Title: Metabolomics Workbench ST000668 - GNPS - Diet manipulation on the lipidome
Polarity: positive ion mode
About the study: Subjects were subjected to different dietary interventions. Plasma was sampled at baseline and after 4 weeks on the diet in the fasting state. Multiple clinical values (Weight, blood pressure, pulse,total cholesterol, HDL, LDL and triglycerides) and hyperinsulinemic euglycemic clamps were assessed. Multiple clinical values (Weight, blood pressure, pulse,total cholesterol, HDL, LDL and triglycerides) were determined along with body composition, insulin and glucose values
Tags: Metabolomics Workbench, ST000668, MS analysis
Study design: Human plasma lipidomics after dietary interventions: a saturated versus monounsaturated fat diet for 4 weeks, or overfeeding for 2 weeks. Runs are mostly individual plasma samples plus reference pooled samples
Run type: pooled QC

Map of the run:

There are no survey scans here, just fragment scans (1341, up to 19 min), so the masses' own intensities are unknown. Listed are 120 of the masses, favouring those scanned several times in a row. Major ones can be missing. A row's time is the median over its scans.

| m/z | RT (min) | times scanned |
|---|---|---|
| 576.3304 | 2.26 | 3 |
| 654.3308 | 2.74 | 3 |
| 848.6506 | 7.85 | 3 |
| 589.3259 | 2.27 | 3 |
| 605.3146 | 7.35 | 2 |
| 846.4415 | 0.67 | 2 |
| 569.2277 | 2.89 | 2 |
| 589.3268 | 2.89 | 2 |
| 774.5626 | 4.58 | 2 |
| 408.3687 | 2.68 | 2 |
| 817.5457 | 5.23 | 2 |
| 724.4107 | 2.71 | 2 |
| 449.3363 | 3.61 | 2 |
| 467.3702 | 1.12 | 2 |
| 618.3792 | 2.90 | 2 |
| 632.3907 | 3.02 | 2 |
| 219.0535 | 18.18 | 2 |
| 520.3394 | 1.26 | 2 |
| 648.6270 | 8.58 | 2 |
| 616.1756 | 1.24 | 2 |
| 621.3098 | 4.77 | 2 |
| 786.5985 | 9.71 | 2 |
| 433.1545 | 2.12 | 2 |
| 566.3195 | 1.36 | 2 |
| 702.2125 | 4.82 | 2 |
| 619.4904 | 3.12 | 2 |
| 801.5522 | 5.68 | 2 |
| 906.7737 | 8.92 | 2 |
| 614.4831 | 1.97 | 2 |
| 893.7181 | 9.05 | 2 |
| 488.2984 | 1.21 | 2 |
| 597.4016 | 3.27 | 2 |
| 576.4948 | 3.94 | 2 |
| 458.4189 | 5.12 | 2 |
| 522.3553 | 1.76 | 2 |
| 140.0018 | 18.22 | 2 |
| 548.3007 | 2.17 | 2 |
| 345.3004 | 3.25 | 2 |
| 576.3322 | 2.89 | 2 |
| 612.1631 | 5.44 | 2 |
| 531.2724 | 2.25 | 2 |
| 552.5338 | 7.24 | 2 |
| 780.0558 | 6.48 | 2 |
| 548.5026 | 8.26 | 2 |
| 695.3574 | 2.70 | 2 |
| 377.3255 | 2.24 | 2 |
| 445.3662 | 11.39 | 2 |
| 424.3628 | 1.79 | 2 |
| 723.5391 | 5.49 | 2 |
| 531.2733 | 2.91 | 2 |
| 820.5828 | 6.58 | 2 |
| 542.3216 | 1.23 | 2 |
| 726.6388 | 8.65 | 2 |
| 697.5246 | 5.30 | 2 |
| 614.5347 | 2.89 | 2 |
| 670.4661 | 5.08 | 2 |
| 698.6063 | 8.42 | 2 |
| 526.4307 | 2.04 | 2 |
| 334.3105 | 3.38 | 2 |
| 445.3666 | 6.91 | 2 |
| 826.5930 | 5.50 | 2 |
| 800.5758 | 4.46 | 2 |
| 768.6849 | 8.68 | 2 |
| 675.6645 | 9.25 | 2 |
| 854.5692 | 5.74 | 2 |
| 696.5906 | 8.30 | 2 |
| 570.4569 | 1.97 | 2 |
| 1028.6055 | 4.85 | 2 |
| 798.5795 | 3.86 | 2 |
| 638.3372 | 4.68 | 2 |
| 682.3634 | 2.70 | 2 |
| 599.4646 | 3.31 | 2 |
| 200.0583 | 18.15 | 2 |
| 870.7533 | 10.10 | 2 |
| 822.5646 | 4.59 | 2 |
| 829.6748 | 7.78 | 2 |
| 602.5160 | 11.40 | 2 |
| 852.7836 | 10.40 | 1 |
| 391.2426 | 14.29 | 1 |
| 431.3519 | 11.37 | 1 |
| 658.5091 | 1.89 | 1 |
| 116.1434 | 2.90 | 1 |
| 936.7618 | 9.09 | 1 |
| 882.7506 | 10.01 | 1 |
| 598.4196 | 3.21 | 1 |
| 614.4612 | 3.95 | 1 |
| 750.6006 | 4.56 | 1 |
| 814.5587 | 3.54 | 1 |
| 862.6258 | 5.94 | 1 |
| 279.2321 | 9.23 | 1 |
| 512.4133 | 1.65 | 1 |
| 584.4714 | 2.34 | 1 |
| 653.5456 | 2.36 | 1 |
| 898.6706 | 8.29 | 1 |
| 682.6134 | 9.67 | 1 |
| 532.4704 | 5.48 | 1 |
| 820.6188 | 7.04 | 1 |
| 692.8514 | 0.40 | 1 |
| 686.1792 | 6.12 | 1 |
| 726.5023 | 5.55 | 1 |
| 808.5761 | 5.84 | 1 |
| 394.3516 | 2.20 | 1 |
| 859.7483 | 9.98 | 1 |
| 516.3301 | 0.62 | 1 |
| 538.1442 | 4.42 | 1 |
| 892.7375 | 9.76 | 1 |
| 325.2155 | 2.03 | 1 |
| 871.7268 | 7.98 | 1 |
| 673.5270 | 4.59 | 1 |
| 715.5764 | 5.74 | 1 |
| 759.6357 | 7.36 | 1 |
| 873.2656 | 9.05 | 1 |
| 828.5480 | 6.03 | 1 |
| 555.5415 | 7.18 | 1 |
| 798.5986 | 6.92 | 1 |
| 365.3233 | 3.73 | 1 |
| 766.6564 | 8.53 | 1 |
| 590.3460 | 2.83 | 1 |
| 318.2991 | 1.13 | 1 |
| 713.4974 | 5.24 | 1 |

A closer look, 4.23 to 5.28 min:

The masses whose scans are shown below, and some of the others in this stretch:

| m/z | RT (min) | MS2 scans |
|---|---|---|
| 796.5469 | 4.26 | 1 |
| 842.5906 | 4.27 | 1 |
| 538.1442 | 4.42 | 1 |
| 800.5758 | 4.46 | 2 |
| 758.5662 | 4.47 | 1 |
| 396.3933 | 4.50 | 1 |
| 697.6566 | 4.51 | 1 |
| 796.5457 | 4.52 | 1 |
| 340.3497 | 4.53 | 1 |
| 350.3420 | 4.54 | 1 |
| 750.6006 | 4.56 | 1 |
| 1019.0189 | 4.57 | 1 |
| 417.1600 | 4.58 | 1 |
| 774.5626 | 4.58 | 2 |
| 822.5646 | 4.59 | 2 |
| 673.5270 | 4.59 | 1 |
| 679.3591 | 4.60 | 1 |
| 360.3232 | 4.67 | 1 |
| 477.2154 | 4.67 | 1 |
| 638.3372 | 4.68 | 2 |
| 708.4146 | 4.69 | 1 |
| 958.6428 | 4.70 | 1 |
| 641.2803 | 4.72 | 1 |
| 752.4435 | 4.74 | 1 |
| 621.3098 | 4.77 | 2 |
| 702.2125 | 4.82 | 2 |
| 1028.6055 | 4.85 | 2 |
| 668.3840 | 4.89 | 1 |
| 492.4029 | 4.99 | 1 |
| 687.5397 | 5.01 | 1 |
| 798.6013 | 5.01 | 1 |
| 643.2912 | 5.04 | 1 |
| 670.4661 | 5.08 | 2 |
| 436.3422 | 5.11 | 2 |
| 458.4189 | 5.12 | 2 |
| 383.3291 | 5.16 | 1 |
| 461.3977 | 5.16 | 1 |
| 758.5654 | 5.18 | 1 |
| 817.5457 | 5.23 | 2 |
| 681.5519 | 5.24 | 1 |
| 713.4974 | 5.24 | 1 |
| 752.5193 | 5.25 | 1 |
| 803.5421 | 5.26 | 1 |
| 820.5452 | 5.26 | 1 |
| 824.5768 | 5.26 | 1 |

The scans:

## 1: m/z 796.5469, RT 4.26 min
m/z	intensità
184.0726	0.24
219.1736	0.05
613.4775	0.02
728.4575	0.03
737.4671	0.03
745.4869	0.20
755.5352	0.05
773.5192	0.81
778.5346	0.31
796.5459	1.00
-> Tentative composition C44H79NO9P+.

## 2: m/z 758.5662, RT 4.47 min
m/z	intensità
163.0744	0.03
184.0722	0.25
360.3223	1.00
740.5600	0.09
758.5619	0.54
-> Candidate ion formulas, none certain: C42H81NO8P+, score 0.35.

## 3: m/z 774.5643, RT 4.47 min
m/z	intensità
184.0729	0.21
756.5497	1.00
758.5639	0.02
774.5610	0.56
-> A weak lead: PS O-36:2, C42H80NO9P, [M+H]+.
Peak formulas, by exact mass:
  184.0729 C5H15NO4P+
  756.5497 C42H79NO8P+ (loss of H2O)
  774.5610 C42H81NO9P+ precursor

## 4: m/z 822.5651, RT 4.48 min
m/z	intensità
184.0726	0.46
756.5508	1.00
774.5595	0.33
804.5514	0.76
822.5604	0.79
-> Likely the lipid PC 38:6;O (C46H80NO9P, [M+H]+).
Peak formulas, by exact mass:
  184.0726 C5H15NO4P+
  756.5508 C42H79NO8P+ (loss of C4H2O)
  804.5514 C46H79NO8P+ (loss of H2O)
  822.5604 C46H81NO9P+ precursor

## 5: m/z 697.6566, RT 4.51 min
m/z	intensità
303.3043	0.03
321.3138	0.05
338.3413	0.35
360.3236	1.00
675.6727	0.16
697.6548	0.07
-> Composition C44H86N2NaO2+; not identified further.
Peak formulas, by exact mass:
  338.3413 C22H44NO+
  697.6548 C44H86N2NaO2+ precursor

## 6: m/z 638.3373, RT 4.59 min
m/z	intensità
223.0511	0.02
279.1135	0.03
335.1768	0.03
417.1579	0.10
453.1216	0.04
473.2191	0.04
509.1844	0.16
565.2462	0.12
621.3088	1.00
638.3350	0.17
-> Tentative composition C33H54NO7P2+.
Peak formulas, by exact mass:
  417.1579 C19H31O6P2+
  509.1844 C25H35O7P2+
  565.2462 C29H43O7P2+ (loss of C4H11N)
  621.3088 C33H51O7P2+ (loss of NH3)
  638.3350 C33H54NO7P2+ precursor
Possible structures for C33H50O7P2 [M+NH4]+ (probability):
  CC(C)(C)c1ccc(OP2OCC3(CO2)COP(=O)(Oc2ccc(C(C)(C)C)cc2C(C)(C)C)OC3)c(C(C)(C)C)c1: 39%
  something else: 61%

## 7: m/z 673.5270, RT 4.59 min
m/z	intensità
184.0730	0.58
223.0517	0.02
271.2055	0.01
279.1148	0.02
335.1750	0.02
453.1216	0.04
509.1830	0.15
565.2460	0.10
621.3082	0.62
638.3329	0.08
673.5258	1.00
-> Fragments are those of a sphingomyelin. Mass fits SM 32:2;O2, C37H73N2O6P, as [M+H]+.
Peak formulas, by exact mass:
  184.0730 C5H15NO4P+
  673.5258 C37H74N2O6P+ precursor

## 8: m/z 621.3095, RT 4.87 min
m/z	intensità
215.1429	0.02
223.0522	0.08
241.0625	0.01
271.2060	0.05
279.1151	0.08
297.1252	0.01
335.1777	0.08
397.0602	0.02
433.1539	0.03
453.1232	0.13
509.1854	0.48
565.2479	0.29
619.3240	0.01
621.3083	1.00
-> Ion C33H51O7P2+, likely [M+H]+ of C33H50O7P2; structure open. Likely class: Benzene and substituted derivatives.
Peak formulas, by exact mass:
  215.1429 C15H19O+
  223.0522 C11H12O3P+
  271.2060 C19H27O+
  397.0602 C17H19O7P2+
  433.1539 C19H31O7P2+
  453.1232 C21H27O7P2+
  509.1854 C25H35O7P2+
  565.2479 C29H43O7P2+ (loss of C4H8)
  621.3083 C33H51O7P2+ precursor

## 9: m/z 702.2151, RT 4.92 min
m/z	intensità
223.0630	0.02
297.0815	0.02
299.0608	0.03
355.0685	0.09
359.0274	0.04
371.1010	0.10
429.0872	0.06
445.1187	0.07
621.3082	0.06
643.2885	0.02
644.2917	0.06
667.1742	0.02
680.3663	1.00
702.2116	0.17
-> Reads as siloxane background ion. This scan alone may not settle the call.

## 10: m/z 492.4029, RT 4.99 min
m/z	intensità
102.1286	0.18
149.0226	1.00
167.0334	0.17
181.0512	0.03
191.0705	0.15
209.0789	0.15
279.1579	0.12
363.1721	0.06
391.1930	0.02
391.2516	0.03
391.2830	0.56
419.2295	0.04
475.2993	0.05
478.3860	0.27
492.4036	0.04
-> Composition C30H54NO4+; not identified further. May be an in-source fragment.
Peak formulas, by exact mass:
  102.1286 C6H16N+
  149.0226 C8H5O3+
  167.0334 C8H7O4+
  191.0705 C11H11O3+
  279.1579 C16H23O4+
  391.2830 C24H39O4+
  478.3860 C29H52NO4+ (loss of CH2)
  492.4036 C30H54NO4+ precursor

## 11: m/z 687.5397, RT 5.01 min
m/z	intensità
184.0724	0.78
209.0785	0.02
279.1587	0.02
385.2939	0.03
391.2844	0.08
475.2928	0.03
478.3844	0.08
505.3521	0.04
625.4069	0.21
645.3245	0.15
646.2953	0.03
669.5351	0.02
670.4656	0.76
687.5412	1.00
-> Level 3: SM 33:2;O2 | C38H75N2O6P | [M+H]+.
Peak formulas, by exact mass:
  184.0724 C5H15NO4P+
  687.5412 C38H76N2O6P+ precursor

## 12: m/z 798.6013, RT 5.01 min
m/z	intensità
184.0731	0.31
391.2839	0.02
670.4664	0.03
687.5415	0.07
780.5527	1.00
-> Tentative composition C45H85NO8P+.

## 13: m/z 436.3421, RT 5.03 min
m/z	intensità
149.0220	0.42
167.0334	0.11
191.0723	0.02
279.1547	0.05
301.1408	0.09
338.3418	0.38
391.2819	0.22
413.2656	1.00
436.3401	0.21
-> Composition C26H46NO4+; not identified further. Likely class: Benzene and substituted derivatives. This scan alone may not settle the call.
Peak formulas, by exact mass:
  149.0220 C8H5O3+
  167.0334 C8H7O4+
  338.3418 C22H44NO+ (loss of C4H2O3)
  391.2819 C24H39O4+ (loss of C2H7N)
  436.3401 C26H46NO4+ precursor

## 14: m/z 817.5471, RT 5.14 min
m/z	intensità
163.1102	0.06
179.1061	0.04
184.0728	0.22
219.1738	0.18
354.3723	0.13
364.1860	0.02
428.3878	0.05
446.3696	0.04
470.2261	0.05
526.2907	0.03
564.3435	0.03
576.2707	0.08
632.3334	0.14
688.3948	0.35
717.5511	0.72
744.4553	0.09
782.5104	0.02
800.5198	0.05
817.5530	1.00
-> Tentative composition C48H73N4O7+. This scan alone may not settle the call.
Peak formulas, by exact mass:
  179.1061 C11H15O2+
  219.1738 C15H23O+
  354.3723 C23H48NO+
  428.3878 C29H50NO+
  470.2261 C25H32N3O6+
  564.3435 C33H46N3O5+
  576.2707 C32H38N3O7+
  632.3334 C36H46N3O7+
  688.3948 C40H54N3O7+
  717.5511 C46H73N2O4+ (loss of C2N2O3)
  744.4553 C44H62N3O7+ (loss of C4H11N)
  800.5198 C48H70N3O7+ (loss of NH3)
  817.5530 C48H73N4O7+ precursor

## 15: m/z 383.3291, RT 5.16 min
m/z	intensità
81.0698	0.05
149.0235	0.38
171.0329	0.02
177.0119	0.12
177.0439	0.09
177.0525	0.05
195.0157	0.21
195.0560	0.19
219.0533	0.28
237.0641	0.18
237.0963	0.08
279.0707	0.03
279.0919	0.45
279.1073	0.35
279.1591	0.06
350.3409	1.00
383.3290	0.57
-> Tentative composition C27H43O+. May be an in-source fragment. Some main peaks are unassigned, so the spectrum may be mixed.

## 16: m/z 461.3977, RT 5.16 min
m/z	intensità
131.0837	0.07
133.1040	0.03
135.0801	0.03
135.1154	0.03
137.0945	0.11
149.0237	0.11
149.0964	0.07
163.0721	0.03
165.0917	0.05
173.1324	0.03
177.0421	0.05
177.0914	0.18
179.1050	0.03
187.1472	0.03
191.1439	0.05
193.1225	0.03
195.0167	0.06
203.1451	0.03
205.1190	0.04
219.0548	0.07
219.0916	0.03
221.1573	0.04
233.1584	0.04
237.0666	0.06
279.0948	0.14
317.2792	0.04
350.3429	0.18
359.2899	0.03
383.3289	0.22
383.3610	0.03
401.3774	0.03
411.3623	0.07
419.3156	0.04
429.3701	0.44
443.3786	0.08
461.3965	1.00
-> Composition C30H53O3+; not identified further.
Peak formulas, by exact mass:
  135.0801 C9H11O+
  149.0964 C10H13O+
  165.0917 C10H13O2+
  173.1324 C13H17+
  177.0914 C11H13O2+
  187.1472 C14H19+
  191.1439 C13H19O+
  193.1225 C12H17O2+
  383.3289 C27H43O+
  401.3774 C28H49O+ (loss of C2H4O2)
  411.3623 C29H47O+
  429.3701 C29H49O2+ (loss of CH4O)
  461.3965 C30H53O3+ precursor
Possible structures for C30H52O3 [M+H]+ (probability):
  Schleicherastatin 1, CCC(CC(O)C(C)C1CCC2C3C(OC)C=C4CC(O)CCC4(C)C3CCC12C)C(C)C: 19%
  COC1Cc2c(C)c(O)c(C)c(C)c2OC1(C)CCCC(C)CCCC(C)CCCC(C)C: 6%
  COCc1c(C)c(C)c(O)c2c1OC(C)(CCCC(C)CCCC(C)CCCC(C)C)CC2: 5%
  something else: 70%

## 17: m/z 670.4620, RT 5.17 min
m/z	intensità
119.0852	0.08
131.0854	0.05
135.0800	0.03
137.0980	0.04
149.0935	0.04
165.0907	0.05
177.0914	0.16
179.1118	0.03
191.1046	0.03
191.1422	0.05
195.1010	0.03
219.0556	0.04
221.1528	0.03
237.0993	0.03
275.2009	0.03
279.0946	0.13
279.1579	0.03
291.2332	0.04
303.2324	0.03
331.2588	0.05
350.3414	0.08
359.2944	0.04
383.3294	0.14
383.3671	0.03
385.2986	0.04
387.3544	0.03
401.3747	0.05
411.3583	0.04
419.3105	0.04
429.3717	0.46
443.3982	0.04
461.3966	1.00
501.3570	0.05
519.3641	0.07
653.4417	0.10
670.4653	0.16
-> Small ions: 119.0852 C9H11+. Candidate ion formulas, none certain: C35H64N3O9+, score 0.18.

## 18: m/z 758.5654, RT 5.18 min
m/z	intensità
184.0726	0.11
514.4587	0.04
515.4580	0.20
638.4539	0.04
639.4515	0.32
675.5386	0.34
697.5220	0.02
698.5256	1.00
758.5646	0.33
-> [M+H]+ of PC 34:2, C42H80NO8P.
Peak formulas, by exact mass:
  184.0726 C5H15NO4P+
  515.4580 C31H64O3P+
  698.5256 C40H75O7P+•
  758.5646 C42H81NO8P+ precursor

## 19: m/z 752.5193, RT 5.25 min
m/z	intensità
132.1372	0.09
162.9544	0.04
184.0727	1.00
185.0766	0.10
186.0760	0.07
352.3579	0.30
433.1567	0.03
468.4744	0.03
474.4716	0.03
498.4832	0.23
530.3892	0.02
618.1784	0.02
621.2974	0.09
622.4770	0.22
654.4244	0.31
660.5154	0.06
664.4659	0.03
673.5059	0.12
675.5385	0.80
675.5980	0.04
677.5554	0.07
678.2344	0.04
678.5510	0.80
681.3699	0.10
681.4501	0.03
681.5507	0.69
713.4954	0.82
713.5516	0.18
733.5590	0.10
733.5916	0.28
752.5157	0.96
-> phosphatidylcholine; PC 34:5; C42H74NO8P; [M+H]+.
Peak formulas, by exact mass:
  132.1372 C7H18NO+
  184.0727 C5H15NO4P+
  352.3579 C23H46NO+
  713.4954 C39H72NO8P+•
  752.5157 C42H75NO8P+ precursor

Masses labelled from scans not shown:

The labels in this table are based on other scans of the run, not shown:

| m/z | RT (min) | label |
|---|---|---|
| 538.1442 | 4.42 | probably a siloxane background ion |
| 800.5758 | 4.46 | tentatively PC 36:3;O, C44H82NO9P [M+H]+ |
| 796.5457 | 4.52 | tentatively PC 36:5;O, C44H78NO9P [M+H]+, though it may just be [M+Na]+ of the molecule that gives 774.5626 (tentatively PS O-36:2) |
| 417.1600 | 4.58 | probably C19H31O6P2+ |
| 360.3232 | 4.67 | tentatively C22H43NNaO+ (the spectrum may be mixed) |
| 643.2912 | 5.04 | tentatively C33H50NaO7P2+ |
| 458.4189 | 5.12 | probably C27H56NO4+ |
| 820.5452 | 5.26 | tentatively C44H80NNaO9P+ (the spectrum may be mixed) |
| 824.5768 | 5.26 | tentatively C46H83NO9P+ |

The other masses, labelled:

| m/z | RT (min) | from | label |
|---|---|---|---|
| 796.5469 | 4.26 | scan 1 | tentatively C44H79NO9P+ |
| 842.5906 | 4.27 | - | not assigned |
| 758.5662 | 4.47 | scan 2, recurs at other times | not assigned (perhaps background, or a peak's tail) |
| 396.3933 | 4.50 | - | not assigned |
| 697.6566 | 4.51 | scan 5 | C44H86N2NaO2+ |
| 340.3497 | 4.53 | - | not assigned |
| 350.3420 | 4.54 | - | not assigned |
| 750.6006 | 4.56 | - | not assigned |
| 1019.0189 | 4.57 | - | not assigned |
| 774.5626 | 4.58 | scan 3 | tentatively PS O-36:2, C42H80NO9P [M+H]+ |
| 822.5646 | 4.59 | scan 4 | likely PC 38:6;O, C46H80NO9P [M+H]+ |
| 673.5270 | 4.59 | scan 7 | SM 32:2;O2, C37H73N2O6P [M+H]+ |
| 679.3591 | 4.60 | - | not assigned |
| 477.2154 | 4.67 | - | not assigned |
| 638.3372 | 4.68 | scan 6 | tentatively C33H54NO7P2+ |
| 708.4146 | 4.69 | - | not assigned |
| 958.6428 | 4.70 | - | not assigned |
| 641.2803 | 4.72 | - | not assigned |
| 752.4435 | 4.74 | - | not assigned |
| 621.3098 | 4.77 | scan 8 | probably C33H50O7P2 [M+H]+ |
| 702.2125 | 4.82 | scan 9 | probably a siloxane background ion |
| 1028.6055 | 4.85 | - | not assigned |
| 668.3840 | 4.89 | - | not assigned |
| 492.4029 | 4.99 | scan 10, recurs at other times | C30H54NO4+ (perhaps background, or a peak's tail) |
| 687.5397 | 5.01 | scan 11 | SM 33:2;O2, C38H75N2O6P [M+H]+ |
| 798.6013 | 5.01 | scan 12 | tentatively C45H85NO8P+ |
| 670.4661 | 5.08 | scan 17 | not assigned |
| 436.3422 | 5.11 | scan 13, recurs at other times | probably C26H46NO4+ (perhaps background, or a peak's tail) |
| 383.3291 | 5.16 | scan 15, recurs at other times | tentatively C27H43O+ (the spectrum may be mixed) (perhaps background, or a peak's tail) |
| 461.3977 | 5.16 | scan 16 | C30H53O3+ |
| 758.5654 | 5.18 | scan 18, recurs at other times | PC 34:2, C42H80NO8P [M+H]+ (perhaps background, or a peak's tail) |
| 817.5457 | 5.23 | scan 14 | tentatively C48H73N4O7+ |
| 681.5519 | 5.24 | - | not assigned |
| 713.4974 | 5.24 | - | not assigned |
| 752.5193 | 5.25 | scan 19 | PC 34:5, C42H74NO8P [M+H]+ |
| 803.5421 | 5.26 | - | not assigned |